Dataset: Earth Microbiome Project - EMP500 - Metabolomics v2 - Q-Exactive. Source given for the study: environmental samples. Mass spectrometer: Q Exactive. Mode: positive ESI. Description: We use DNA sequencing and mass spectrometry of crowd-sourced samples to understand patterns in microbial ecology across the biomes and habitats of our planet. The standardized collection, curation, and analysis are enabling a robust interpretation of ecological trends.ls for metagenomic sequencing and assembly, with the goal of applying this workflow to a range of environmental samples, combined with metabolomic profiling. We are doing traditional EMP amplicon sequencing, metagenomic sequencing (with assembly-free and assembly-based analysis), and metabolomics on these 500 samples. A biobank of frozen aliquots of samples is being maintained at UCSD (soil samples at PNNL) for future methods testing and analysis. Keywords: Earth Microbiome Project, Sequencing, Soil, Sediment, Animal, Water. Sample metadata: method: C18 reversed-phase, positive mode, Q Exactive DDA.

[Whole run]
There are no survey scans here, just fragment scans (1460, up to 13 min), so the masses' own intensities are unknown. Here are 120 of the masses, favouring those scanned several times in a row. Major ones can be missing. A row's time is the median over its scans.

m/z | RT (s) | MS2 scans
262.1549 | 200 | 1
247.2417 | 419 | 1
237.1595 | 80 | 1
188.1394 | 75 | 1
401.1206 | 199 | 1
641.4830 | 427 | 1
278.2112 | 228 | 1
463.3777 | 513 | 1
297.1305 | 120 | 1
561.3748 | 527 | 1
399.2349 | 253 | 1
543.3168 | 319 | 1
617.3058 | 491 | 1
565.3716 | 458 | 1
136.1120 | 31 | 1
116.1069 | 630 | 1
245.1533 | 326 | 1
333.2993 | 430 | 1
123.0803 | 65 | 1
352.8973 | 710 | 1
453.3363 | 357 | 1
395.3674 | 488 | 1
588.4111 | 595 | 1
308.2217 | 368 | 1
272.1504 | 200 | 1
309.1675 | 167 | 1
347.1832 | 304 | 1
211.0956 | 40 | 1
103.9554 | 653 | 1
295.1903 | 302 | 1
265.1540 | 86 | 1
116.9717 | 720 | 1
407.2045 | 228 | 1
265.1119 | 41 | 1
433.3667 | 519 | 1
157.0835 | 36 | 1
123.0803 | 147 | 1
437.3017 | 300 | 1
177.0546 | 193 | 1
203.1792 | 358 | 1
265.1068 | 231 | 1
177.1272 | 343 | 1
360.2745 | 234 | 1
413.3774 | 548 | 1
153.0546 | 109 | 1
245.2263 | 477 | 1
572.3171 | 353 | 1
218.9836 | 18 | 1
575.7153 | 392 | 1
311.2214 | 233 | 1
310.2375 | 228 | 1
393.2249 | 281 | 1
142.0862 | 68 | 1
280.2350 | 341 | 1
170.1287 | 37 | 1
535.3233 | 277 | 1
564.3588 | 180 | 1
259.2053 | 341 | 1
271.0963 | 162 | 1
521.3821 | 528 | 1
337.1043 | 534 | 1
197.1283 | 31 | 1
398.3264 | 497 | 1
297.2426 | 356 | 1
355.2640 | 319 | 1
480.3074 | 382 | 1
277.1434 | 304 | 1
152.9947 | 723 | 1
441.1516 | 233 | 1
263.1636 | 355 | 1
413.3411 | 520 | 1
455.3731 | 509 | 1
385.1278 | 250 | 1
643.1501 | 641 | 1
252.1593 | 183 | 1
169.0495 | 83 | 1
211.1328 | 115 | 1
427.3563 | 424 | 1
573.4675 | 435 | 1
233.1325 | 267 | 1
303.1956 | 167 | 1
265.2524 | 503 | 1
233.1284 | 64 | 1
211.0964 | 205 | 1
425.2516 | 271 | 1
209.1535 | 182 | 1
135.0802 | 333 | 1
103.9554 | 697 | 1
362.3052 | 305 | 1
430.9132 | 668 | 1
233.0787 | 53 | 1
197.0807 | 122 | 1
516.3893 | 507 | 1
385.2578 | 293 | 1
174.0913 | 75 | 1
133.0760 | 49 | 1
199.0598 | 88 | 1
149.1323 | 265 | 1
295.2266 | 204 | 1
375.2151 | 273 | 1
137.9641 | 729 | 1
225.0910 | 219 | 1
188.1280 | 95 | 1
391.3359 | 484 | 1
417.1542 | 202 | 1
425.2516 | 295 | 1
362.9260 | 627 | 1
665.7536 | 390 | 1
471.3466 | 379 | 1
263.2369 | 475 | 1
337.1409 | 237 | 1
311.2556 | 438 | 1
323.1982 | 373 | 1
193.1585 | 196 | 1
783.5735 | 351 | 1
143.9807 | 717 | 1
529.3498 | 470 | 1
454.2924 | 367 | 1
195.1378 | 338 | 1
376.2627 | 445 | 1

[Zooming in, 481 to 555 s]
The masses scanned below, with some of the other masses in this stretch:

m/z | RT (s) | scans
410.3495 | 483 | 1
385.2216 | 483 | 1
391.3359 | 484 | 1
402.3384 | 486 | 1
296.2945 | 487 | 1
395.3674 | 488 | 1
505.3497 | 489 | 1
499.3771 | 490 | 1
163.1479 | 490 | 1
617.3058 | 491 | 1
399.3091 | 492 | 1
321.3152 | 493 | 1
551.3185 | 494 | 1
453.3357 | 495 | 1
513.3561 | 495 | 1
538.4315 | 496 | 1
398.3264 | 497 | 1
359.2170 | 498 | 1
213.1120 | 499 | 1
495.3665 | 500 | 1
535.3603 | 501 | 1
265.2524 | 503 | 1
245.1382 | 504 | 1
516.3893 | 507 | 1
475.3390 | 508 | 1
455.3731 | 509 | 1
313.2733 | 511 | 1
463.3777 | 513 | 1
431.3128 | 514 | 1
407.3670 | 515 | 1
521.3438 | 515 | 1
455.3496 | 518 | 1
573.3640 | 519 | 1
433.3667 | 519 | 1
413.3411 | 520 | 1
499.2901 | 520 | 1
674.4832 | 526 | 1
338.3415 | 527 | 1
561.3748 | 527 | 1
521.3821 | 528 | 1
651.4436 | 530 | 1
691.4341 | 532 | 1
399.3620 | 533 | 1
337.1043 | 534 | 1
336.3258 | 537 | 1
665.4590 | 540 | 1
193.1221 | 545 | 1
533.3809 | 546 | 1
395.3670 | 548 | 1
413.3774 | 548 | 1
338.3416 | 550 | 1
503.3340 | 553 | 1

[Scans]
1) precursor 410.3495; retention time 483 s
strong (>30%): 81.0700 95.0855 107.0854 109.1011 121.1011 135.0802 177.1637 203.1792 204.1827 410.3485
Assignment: Best ion formula, uncertain: C29H45O+. What was isolated is the M+1 isotope of that ion. Confidence 0.90.

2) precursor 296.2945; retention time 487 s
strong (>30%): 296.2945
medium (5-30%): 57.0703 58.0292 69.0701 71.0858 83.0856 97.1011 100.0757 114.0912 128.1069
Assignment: Tentatively the lipid FA 18:1 amide of methylamine (C19H37NO, [M+H]+). Confidence 0.56.
Annotated peaks:
  57.0703 C4H9+
  58.0292 C2H4NO+
  69.0701 C5H9+
  71.0858 C5H11+
  83.0856 C6H11+
  97.1011 C7H13+
  100.0757 C5H10NO+
  114.0912 C6H12NO+
  128.1069 C7H14NO+
  296.2945 C19H38NO+ (precursor)

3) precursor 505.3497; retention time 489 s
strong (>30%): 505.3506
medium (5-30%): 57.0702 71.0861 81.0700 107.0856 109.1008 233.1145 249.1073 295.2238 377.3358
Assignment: Best ion formula, uncertain: C28H50NaO6+. Confidence 0.70.
Annotated peaks:
  57.0702 C4H9+
  71.0861 C5H11+
  81.0700 C6H9+
  107.0856 C8H11+
  109.1008 C8H13+
  233.1145 C12H18NaO3+
  295.2238 C16H32NaO3+
  505.3506 C28H50NaO6+ (precursor)

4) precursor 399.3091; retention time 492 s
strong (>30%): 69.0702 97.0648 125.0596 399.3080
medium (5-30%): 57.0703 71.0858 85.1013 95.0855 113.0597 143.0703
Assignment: Best ion formula, uncertain: C23H43O5+. Confidence 0.74.
Annotated peaks:
  57.0703 C4H9+
  69.0702 C5H9+
  71.0858 C5H11+
  85.1013 C6H13+
  95.0855 C7H11+
  97.0648 C6H9O+
  113.0597 C6H9O2+
  125.0596 C7H9O2+
  143.0703 C7H11O3+
  399.3080 C23H43O5+ (precursor)

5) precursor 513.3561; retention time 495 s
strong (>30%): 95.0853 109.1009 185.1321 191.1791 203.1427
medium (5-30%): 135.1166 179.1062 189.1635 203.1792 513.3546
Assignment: Ion C30H50NaO5+, likely [M+Na]+ of C30H50O5; structure open. A better scan would help confirm this. Confidence 0.79.
Annotated peaks:
  95.0853 C7H11+
  109.1009 C8H13+
  135.1166 C10H15+
  179.1062 C11H15O2+
  185.1321 C14H17+
  189.1635 C14H21+
  191.1791 C14H23+
  203.1427 C14H19O+
  203.1792 C15H23+
  513.3546 C30H50NaO5+ (precursor)

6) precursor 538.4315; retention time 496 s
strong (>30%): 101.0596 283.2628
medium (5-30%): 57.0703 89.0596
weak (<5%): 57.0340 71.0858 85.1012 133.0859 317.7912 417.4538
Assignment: Best ion formula, uncertain: C28H60NO8+. The call may need more than this one scan. Confidence 0.65.
Annotated peaks:
  57.0703 C4H9+
  71.0858 C5H11+
  101.0596 C5H9O2+
  283.2628 C18H35O2+
Possible structures for C28H56O8 [M+NH4]+ (probability):
  CCCCCCCCCCCCCCCC(=O)OCCOCCOCCOCCOCCOCCO: 39%
  other: 61%

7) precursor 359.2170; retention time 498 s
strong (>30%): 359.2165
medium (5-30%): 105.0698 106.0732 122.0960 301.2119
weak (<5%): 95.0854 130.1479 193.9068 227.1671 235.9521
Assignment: Ranked ion formulas (unconfirmed): C17H31N2O6+, score 0.52. Top candidate: [M+H]+ of C17H30N2O6. Under C17H31N2O6+: fragment formulas: 301.2119 C15H29N2O4+, 122.0960 C8H12N+, 105.0698 C8H9+, 95.0854 C7H11+. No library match.

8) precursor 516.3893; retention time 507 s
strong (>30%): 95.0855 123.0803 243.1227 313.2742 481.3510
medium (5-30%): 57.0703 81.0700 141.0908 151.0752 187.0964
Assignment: Best ion formula, uncertain: C28H54NO7+.
Annotated peaks:
  57.0703 C4H9+
  81.0700 C6H9+
  95.0855 C7H11+
  123.0803 C8H11O+
  141.0908 C8H13O2+
  151.0752 C9H11O2+
  187.0964 C9H15O4+
  243.1227 C12H19O5+
  313.2742 C19H37O3+
  481.3510 C28H49O6+ (H2O + NH3 lost)

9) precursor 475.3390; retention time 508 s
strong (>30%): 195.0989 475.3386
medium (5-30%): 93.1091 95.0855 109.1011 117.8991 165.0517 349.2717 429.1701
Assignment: Ion C27H48NaO5+, likely [M+Na]+ of C27H48O5; structure open. A better scan would help confirm this. Confidence 0.79.
Annotated peaks:
  95.0855 C7H11+
  109.1011 C8H13+
  165.0517 C7H10NaO3+
  195.0989 C9H16NaO3+
  349.2717 C20H38NaO3+
  475.3386 C27H48NaO5+ (precursor)

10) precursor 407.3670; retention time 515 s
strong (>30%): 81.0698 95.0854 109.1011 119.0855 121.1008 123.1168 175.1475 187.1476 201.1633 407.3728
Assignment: Ranked ion formulas (unconfirmed): C30H47+, score 0.89. Under C30H47+: fragments: 201.1633 C15H21+, 187.1476 C14H19+, 175.1475 C13H19+, 123.1168 C9H15+, 121.1008 C9H13+, 119.0855 C9H11+, 109.1011 C8H13+, 95.0854 C7H11+, 81.0698 C6H9+. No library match.

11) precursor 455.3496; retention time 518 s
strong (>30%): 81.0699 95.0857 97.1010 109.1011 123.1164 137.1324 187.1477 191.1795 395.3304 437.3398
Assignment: Ion C30H47O3+, likely [M+H]+ of C30H46O3; structure open. Confidence 0.76.
Annotated peaks:
  81.0699 C6H9+
  95.0857 C7H11+
  97.1010 C7H13+
  109.1011 C8H13+
  123.1164 C9H15+
  137.1324 C10H17+
  187.1477 C14H19+
  191.1795 C14H23+
  395.3304 C28H43O+ (C2H4O2 lost)
  437.3398 C30H45O2+ (H2O lost)

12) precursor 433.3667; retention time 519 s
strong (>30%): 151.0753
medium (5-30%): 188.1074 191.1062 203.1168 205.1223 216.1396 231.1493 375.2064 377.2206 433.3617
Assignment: The ion is C28H49O3+. A better scan would help confirm this. Confidence 0.91.
Annotated peaks:
  151.0753 C9H11O2+
  191.1062 C12H15O2+
  205.1223 C13H17O2+

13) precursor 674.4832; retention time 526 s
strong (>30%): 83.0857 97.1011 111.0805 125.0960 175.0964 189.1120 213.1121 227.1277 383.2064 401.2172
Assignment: Best ion formula, uncertain: C36H68NO10+.
Annotated peaks:
  83.0857 C6H11+
  97.1011 C7H13+
  111.0805 C7H11O+
  125.0960 C8H13O+
  175.0964 C8H15O4+
  189.1120 C9H17O4+
  213.1121 C11H17O4+
  227.1277 C12H19O4+
  401.2172 C20H33O8+

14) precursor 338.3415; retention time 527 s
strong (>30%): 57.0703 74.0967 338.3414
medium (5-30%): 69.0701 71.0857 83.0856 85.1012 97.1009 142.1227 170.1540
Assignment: Ion C22H44NO+, likely [M+H]+ of C22H43NO; structure open. Confidence 0.83.
Annotated peaks:
  57.0703 C4H9+
  69.0701 C5H9+
  71.0857 C5H11+
  74.0967 C4H12N+
  83.0856 C6H11+
  85.1012 C6H13+
  97.1009 C7H13+
  142.1227 C8H16NO+
  170.1540 C10H20NO+
  338.3414 C22H44NO+ (precursor)

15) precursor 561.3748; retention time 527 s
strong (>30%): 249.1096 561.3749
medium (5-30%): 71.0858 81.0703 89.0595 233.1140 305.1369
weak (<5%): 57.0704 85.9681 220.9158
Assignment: Best ion formula, uncertain: C31H54NaO7+. Confidence 0.69.
Annotated peaks:
  57.0704 C4H9+
  71.0858 C5H11+
  81.0703 C6H9+
  233.1140 C12H18NaO3+
  249.1096 C12H18NaO4+
  561.3749 C31H54NaO7+ (precursor)

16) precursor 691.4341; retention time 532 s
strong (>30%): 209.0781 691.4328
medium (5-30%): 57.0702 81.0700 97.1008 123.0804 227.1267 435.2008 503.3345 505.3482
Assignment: Small ions: 123.0804 C8H11O+, 97.1008 C7H13+, 81.0700 C6H9+, 57.0702 C4H9+. No confident formula. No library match.

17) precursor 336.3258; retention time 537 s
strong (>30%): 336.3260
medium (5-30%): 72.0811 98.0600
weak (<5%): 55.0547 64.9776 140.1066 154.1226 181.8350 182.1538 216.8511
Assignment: Ion C22H42NO+, likely [M+H]+ of C22H41NO; structure open. Confidence 0.96. Class: Pyrrolidines.
Annotated peaks:
  55.0547 C4H7+
  72.0811 C4H10N+
  98.0600 C5H8NO+
  140.1066 C8H14NO+
  154.1226 C9H16NO+
  182.1538 C11H20NO+
  336.3260 C22H42NO+ (precursor)

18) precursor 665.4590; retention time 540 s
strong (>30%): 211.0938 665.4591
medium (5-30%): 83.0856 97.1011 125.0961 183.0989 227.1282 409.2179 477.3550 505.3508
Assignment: Best ion formula, uncertain: C36H66NaO9+.
Annotated peaks:
  83.0856 C6H11+
  97.1011 C7H13+
  125.0961 C8H13O+
  183.0989 C8H16NaO3+
  211.0938 C9H16NaO4+
  227.1282 C12H19O4+
  477.3550 C27H50NaO5+
  505.3508 C28H50NaO6+
  665.4591 C36H66NaO9+ (precursor)

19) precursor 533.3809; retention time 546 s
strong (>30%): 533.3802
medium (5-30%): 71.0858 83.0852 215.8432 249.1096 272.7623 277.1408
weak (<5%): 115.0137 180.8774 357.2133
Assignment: Best ion formula, uncertain: C30H54NaO6+. Confidence 0.71.
Annotated peaks:
  71.0858 C5H11+
  83.0852 C6H11+
  249.1096 C12H18NaO4+
  277.1408 C14H22NaO4+
  533.3802 C30H54NaO6+ (precursor)
Possible structures for C30H54O6 [M+Na]+ (probability):
  CCCCCCCCCCCC(=O)OC1COC2C(OC(=O)CCCCCCCCCCC)COC12: 9%
  CCCCCC=CC(OC(=O)CCCCCCCCCCCCCCC)C1OC(CC(=O)O)CC1O (in silico): 4%
  other: 87%

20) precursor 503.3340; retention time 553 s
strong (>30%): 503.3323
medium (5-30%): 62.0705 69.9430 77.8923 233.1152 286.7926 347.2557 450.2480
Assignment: Ion C28H48NaO6+, likely [M+Na]+ of C28H48O6; structure open.

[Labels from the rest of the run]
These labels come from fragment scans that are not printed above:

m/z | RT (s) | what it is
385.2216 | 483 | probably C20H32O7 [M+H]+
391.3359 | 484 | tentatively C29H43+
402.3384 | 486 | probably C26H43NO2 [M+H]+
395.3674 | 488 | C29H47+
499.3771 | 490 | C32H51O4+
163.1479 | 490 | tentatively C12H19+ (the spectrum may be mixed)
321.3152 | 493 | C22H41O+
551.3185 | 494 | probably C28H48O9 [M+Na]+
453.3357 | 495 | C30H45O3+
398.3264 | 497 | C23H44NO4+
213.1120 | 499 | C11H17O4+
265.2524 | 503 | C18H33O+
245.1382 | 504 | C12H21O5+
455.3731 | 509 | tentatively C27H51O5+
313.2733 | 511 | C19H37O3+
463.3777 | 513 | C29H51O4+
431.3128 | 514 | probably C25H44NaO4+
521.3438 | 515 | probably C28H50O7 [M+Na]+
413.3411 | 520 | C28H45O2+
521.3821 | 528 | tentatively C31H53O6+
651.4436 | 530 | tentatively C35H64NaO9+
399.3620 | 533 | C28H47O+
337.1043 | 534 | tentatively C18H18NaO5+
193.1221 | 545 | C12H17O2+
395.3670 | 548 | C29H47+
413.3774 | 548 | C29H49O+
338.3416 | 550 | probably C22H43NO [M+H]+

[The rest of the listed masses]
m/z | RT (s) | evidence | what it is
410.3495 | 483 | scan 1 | perhaps an isotope peak of C29H45O+
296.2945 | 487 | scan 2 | tentatively FA 18:1 amide of methylamine, C19H37NO [M+H]+
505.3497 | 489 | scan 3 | tentatively C28H50NaO6+
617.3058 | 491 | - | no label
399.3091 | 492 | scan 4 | tentatively C23H43O5+
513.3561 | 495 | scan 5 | probably C30H50O5 [M+Na]+
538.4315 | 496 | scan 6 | tentatively C28H60NO8+
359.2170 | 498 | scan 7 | no label
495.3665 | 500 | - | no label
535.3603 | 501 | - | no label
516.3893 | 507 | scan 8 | tentatively C28H54NO7+
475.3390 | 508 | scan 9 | probably C27H48O5 [M+Na]+
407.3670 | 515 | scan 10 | no label
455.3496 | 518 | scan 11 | probably C30H46O3 [M+H]+
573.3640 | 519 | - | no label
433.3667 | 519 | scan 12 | probably C28H49O3+
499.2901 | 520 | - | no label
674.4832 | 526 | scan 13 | tentatively C36H68NO10+
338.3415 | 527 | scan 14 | probably C22H43NO [M+H]+
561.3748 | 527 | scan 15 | tentatively C31H54NaO7+
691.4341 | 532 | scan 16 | no label
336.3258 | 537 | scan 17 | probably C22H41NO [M+H]+
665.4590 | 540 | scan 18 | tentatively C36H66NaO9+
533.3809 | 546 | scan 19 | tentatively C30H54NaO6+
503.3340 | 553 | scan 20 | probably C28H48O6 [M+Na]+